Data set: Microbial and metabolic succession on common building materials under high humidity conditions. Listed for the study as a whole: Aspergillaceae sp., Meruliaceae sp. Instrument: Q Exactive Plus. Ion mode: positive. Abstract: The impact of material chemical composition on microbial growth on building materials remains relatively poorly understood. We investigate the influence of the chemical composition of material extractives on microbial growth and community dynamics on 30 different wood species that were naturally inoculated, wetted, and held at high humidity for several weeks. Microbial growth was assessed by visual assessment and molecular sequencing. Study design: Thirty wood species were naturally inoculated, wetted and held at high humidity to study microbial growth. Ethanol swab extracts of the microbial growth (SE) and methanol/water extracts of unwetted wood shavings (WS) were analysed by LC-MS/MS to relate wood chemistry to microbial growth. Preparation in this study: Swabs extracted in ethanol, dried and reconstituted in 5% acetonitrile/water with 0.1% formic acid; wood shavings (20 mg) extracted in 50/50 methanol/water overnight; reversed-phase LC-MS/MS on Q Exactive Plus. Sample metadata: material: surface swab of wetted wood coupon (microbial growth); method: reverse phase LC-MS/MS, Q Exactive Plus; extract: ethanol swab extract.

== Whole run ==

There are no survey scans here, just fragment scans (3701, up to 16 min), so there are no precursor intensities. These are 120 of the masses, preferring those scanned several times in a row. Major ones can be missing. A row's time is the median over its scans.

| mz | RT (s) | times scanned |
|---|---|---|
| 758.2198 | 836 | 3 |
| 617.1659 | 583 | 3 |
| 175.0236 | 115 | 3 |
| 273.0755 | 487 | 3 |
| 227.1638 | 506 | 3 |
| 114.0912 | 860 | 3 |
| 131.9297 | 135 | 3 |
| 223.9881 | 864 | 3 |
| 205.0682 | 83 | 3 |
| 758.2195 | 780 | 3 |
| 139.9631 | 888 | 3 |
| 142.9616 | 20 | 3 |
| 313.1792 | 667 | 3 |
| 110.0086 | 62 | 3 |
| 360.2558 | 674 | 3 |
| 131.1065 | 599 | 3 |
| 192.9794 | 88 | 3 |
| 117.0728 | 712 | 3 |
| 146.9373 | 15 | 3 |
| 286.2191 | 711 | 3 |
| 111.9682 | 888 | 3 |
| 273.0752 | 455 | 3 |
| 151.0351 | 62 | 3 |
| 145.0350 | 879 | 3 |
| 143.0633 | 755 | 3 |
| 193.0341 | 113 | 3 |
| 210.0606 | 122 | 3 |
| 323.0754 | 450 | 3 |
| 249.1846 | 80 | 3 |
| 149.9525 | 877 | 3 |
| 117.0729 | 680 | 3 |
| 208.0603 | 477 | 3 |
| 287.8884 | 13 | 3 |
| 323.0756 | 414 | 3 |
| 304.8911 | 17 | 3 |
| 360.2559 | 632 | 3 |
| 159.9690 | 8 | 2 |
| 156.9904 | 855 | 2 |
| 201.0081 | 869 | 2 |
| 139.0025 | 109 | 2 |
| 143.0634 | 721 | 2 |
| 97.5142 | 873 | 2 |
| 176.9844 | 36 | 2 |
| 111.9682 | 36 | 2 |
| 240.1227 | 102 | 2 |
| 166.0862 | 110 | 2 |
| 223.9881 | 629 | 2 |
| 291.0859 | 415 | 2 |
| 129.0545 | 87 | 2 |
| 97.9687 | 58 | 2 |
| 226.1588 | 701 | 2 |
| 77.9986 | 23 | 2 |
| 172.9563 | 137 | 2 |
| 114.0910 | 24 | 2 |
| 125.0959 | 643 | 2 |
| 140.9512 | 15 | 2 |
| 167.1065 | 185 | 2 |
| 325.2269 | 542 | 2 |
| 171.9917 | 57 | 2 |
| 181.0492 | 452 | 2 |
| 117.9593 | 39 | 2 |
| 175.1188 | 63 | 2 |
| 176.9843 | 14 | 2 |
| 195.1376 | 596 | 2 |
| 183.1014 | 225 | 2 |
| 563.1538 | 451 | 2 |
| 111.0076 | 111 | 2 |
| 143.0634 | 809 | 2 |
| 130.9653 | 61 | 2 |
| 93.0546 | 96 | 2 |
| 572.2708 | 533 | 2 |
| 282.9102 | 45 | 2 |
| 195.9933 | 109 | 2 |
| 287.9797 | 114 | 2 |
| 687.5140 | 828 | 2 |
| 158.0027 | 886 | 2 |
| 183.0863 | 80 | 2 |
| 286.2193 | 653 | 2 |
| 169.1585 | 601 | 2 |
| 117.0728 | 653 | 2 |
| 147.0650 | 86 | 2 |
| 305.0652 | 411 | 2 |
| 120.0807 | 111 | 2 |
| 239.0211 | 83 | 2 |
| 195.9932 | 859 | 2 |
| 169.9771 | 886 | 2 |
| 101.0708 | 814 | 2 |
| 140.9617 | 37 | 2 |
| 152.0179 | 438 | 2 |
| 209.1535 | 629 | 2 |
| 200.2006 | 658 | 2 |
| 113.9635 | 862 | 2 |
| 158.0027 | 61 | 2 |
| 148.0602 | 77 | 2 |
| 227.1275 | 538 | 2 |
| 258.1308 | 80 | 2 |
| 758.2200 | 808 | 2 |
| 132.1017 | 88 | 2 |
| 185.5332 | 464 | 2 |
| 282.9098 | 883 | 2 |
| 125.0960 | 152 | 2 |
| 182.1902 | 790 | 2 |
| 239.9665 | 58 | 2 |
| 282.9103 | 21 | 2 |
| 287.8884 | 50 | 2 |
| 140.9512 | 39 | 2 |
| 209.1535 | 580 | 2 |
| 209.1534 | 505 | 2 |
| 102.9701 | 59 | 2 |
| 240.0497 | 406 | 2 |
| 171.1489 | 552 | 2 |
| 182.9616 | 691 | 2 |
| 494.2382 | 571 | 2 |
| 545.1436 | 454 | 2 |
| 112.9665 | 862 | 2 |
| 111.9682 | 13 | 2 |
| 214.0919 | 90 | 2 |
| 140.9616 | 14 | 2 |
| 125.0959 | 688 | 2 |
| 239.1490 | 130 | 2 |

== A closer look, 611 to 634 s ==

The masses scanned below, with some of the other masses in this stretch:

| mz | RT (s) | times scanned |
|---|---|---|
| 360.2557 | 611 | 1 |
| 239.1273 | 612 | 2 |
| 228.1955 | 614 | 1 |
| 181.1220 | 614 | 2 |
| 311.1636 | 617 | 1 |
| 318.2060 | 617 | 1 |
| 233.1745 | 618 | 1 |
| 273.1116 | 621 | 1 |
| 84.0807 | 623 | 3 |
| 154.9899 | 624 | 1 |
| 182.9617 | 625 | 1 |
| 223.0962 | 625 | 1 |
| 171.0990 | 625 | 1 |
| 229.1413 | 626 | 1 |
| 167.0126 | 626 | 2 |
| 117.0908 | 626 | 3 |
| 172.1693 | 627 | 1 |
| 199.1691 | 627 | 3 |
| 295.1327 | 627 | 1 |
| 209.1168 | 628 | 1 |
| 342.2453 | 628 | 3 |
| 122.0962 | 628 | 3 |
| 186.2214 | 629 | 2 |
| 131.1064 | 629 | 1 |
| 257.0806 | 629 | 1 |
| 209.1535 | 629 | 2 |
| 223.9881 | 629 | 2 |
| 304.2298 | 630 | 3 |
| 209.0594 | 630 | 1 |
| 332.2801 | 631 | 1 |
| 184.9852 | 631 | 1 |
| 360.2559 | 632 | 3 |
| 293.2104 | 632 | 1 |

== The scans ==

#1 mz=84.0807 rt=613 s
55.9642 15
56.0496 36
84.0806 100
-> The ion is C5H10N+. A better scan would help confirm this. Confidence 0.98.
Structure candidates for C5H9N [M+H]+, most likely first:
- Pentanenitrile, CCCCC#N 0.14
- 2-Methylbutyronitrile, CCC(C)C#N 0.07
- none of these 0.79
Peak formulas, by exact mass:
- 84.0806 C5H10N+ precursor
- 56.0496 C3H6N+ loss of C2H4

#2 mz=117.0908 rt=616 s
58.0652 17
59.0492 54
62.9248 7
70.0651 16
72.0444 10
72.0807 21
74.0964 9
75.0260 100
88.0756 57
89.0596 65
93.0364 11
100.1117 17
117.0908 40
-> Possibly a dimer of the ion at 59.0492. Losses from the precursor: C2H4 to 89.0596. Small ions: 89.0596 C4H9O2+, 88.0756 C4H10NO+, 72.0807 C4H10N+, 72.0444 C3H6NO+, 70.0651 C4H8N+, 59.0492 C3H7O+, 58.0652 C3H8N+.

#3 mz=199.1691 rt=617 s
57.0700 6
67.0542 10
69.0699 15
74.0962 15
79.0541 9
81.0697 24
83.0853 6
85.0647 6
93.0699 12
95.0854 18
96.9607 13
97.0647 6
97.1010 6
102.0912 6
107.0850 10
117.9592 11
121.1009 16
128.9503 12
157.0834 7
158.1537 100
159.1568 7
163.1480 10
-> C12H23O2+; most likely C12H22O2 as [M+H]+. No structure assigned. Some main peaks are unassigned, so the spectrum may be mixed.

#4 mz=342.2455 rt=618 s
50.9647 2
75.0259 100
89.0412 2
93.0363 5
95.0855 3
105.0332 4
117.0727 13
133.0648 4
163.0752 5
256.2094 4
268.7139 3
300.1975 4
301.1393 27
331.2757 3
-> Best ion formula, uncertain: C19H36NO2S+. A better scan would help confirm this. Confidence 0.76.
Peak formulas, by exact mass:
- 163.0752 C10H11O2+
- 133.0648 C9H9O+
- 117.0727 C6H13S+
- 105.0332 C7H5O+
- 93.0363 C3H9OS+
- 75.0259 C3H7S+

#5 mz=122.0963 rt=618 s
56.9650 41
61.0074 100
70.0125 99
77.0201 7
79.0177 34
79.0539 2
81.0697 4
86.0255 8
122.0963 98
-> Best ion formula, uncertain: C8H12N+. This ion alone may not settle the call.

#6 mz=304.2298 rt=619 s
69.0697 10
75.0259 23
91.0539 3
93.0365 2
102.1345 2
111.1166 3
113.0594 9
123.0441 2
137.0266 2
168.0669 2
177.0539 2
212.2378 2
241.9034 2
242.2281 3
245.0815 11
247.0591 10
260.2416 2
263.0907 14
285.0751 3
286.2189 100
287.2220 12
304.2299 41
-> Losses from the precursor: H2O to 286.2189. Small ions: 69.0697 C5H9+. Formula candidates: C16H34NO2S+, score 0.21.

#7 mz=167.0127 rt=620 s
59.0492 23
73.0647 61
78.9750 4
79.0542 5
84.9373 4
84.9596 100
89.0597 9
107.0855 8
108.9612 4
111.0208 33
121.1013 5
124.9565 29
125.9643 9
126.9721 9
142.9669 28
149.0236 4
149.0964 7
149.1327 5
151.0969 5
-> Unassigned.

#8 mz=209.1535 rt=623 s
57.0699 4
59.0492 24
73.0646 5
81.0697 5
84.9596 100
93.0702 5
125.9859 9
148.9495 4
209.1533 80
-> The ion is C13H21O2+. A better scan would help confirm this.

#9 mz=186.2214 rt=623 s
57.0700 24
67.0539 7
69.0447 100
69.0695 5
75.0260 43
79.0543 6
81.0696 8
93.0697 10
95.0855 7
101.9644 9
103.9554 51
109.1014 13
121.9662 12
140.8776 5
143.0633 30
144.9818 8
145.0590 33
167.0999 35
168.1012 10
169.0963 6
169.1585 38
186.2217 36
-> Best ion formula, uncertain: C12H28N+. A better scan would help confirm this. Some main peaks are unassigned, so the spectrum may be mixed.

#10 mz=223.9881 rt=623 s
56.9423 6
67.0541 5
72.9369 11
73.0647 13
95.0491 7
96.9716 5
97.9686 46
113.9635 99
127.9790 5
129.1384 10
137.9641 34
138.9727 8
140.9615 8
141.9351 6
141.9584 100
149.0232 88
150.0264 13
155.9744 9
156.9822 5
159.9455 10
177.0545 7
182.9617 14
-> Likely inorganic or metal-containing ion. Confidence 0.80.

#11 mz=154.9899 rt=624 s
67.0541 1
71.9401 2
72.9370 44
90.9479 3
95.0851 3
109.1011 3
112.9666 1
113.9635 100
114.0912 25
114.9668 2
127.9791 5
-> Reads as iron adduct ion (FeC4H7N2O+). Confidence 0.96.

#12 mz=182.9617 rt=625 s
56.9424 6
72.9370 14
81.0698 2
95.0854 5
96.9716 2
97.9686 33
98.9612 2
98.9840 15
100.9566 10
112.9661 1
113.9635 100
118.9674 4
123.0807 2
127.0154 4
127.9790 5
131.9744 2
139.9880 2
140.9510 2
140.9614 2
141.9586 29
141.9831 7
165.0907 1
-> Likely inorganic or metal-containing ion. Confidence 0.80.

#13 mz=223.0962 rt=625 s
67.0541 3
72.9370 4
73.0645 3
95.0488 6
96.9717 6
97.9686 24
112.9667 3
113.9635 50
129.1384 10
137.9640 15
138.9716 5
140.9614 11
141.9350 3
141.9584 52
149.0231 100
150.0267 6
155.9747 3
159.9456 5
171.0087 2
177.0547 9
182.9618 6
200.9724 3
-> [M+H]+ of C12H14O4; best candidate, uncertain: Diethyl phthalate, CCOC(=O)c1ccccc1C(=O)OCC. Some main peaks are unassigned, so the spectrum may be mixed.

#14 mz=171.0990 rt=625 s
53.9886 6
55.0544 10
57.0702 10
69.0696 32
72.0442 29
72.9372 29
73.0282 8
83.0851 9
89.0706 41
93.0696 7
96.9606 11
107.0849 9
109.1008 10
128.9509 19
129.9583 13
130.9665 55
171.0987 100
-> Small ions: 107.0849 C8H11+, 57.0702 C4H9+.

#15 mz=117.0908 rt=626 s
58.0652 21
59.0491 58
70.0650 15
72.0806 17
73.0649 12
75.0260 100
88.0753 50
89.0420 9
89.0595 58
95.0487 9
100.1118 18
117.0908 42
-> Possibly a dimer of the ion at 59.0491. Losses from the precursor: C2H4 to 89.0595. Small ions: 89.0595 C4H9O2+, 88.0753 C4H10NO+, 73.0649 C4H9O+, 72.0806 C4H10N+, 70.0650 C4H8N+, 59.0491 C3H7O+, 58.0652 C3H8N+.

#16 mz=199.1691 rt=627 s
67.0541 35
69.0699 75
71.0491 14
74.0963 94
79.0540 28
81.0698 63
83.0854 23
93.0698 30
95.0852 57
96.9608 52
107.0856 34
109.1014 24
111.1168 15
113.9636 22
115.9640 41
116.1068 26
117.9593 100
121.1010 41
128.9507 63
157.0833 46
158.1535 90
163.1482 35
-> C12H23O2+; most likely C12H22O2 as [M+H]+. No structure assigned.

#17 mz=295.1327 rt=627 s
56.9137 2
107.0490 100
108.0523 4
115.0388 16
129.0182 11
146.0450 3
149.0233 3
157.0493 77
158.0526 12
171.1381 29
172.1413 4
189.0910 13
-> [M+H]+ of C19H18O3; a weak lead is 1,7-bis(4-hydroxyphenyl)hepta-4E-6E-dien-3-one, O=C(C=CC=Cc1ccc(O)cc1)CCc1ccc(O)cc1 or something close to it. Some main peaks are unassigned, so the spectrum may be mixed.

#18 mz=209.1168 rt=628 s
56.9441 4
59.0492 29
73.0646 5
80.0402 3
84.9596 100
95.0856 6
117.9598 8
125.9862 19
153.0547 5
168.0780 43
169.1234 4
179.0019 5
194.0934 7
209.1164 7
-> C12H17O3+; most likely C12H16O3 as [M+H]+. No structure assigned. Some main peaks are unassigned, so the spectrum may be mixed.

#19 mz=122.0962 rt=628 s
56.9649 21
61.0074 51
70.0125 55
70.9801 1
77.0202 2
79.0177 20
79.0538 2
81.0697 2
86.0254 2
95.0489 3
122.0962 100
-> Best ion formula, uncertain: C8H12N+. This ion alone may not settle the call.

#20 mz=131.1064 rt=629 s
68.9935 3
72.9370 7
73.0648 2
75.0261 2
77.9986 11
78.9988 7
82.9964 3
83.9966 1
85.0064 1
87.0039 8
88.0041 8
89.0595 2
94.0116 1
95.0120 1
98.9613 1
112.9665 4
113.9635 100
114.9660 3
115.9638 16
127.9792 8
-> Best ion formula, uncertain: C7H15O2+. The call may need more than this one scan. Some main peaks are unassigned, so the spectrum may be mixed.

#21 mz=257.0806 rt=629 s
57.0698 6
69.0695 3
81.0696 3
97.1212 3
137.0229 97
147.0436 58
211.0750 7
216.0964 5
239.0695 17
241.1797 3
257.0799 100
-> [M+H]+ of C15H12O4; a weak lead is isoliquiritigenin, O=C(C=Cc1ccc(O)cc1)c1ccc(O)cc1O or something close to it. Confidence 0.65.
Structure candidates for C15H12O4 [M+H]+, most likely first:
- isoliquiritigenin, O=C(C=Cc1ccc(O)cc1)c1ccc(O)cc1O 0.34
- O=C1C(=C2C=CC(O)=CC2)COc2cc(O)ccc21 0.09
- Liquiritigenin, O=C1CC(c2ccc(O)cc2)Oc2cc(O)ccc21 0.08
- none of these 0.49
Peak formulas, by exact mass:
- 257.0799 C15H13O4+ precursor
- 239.0695 C15H11O3+ loss of H2O
- 211.0750 C14H11O2+ loss of CH2O2
- 147.0436 C9H7O2+
- 137.0229 C7H5O3+

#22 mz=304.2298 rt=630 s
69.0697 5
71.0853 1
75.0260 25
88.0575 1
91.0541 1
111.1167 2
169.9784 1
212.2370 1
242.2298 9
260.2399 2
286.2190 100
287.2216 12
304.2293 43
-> Losses from the precursor: H2O to 286.2190. Small ions: 69.0697 C5H9+. Formula candidates: C16H34NO2S+, score 0.40.

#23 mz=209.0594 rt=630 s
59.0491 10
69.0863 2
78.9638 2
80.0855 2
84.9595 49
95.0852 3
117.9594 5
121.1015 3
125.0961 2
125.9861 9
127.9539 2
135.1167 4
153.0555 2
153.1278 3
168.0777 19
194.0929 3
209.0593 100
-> Small ions: 59.0491 C3H7O+.

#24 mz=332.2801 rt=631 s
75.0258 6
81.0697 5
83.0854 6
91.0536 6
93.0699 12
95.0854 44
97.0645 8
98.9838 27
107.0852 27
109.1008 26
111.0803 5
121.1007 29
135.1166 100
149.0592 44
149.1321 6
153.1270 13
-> C18H38NO4+; most likely C18H34O4 as [M+NH4]+. No structure assigned. Confidence 0.86.
Peak formulas, by exact mass:
- 153.1270 C10H17O+
- 149.1321 C11H17+
- 135.1166 C10H15+
- 121.1007 C9H13+
- 111.0803 C7H11O+
- 109.1008 C8H13+
- 107.0852 C8H11+
- 97.0645 C6H9O+
- 95.0854 C7H11+
- 93.0699 C7H9+
- 91.0536 C7H7+
- 83.0854 C6H11+
- 81.0697 C6H9+

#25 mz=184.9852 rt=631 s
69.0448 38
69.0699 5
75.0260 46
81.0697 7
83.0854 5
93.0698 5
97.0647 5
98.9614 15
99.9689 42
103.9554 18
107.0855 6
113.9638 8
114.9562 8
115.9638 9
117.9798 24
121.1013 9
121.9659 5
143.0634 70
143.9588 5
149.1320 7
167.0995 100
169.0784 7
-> No annotation.

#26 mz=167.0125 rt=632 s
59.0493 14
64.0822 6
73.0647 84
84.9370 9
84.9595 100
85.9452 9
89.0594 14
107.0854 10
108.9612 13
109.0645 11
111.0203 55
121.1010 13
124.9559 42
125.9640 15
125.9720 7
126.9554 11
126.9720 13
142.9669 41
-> Small ions: 59.0493 C3H7O+.

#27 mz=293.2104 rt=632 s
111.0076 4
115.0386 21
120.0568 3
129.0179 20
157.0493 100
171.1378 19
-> The ion is C18H29O3+. A better scan would help confirm this. Some main peaks are unassigned, so the spectrum may be mixed.

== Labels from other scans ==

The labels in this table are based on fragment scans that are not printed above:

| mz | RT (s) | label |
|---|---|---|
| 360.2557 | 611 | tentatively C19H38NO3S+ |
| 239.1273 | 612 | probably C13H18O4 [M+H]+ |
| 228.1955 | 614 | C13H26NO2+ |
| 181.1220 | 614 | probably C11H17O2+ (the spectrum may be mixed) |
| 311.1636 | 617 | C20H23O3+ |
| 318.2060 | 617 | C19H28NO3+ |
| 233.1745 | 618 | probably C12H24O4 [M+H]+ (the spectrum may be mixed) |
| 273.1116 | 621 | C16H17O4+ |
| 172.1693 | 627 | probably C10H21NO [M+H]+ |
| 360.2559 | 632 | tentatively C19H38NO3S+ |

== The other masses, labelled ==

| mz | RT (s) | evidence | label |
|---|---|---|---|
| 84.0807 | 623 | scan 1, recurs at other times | probably C5H10N+ (perhaps background, or a peak's tail) |
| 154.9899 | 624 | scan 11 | probably an iron adduct ion |
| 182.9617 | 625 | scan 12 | probably an inorganic or metal-containing ion |
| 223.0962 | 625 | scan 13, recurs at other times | tentatively Diethyl phthalate, C12H14O4 [M+H]+ (the spectrum may be mixed), usually a lab contaminant (perhaps background, or a peak's tail) |
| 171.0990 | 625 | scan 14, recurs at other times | not assigned (perhaps background, or a peak's tail) |
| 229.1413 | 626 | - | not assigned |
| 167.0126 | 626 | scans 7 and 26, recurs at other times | not assigned (perhaps background, or a peak's tail) |
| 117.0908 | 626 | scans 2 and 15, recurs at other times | not assigned (perhaps background, or a peak's tail) |
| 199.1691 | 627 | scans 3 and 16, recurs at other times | probably C12H22O2 [M+H]+ (the spectrum may be mixed) (perhaps background, or a peak's tail) |
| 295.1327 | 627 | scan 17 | tentatively 1,7-bis(4-hydroxyphenyl)hepta-4E-6E-dien-3-one or an isomer, C19H18O3 [M+H]+ (the spectrum may be mixed) |
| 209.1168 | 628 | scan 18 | probably C12H16O3 [M+H]+ (the spectrum may be mixed) |
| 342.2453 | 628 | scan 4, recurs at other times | tentatively C19H36NO2S+ (perhaps background, or a peak's tail) |
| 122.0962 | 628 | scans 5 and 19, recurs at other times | tentatively C8H12N+ (perhaps background, or a peak's tail) |
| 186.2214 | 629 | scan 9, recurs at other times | tentatively C12H28N+ (the spectrum may be mixed) (perhaps background, or a peak's tail) |
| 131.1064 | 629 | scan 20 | tentatively C7H15O2+ (the spectrum may be mixed) |
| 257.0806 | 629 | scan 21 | tentatively isoliquiritigenin or an isomer, C15H12O4 [M+H]+ |
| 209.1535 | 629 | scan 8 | probably C13H21O2+ |
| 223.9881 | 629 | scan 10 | probably an inorganic or metal-containing ion |
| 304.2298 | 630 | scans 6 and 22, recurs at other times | not assigned (perhaps background, or a peak's tail) |
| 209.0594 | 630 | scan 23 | not assigned |
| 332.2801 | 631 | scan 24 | probably C18H34O4 [M+NH4]+ |
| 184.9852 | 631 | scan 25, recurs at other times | not assigned (perhaps background, or a peak's tail) |
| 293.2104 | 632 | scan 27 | probably C18H29O3+ (the spectrum may be mixed) |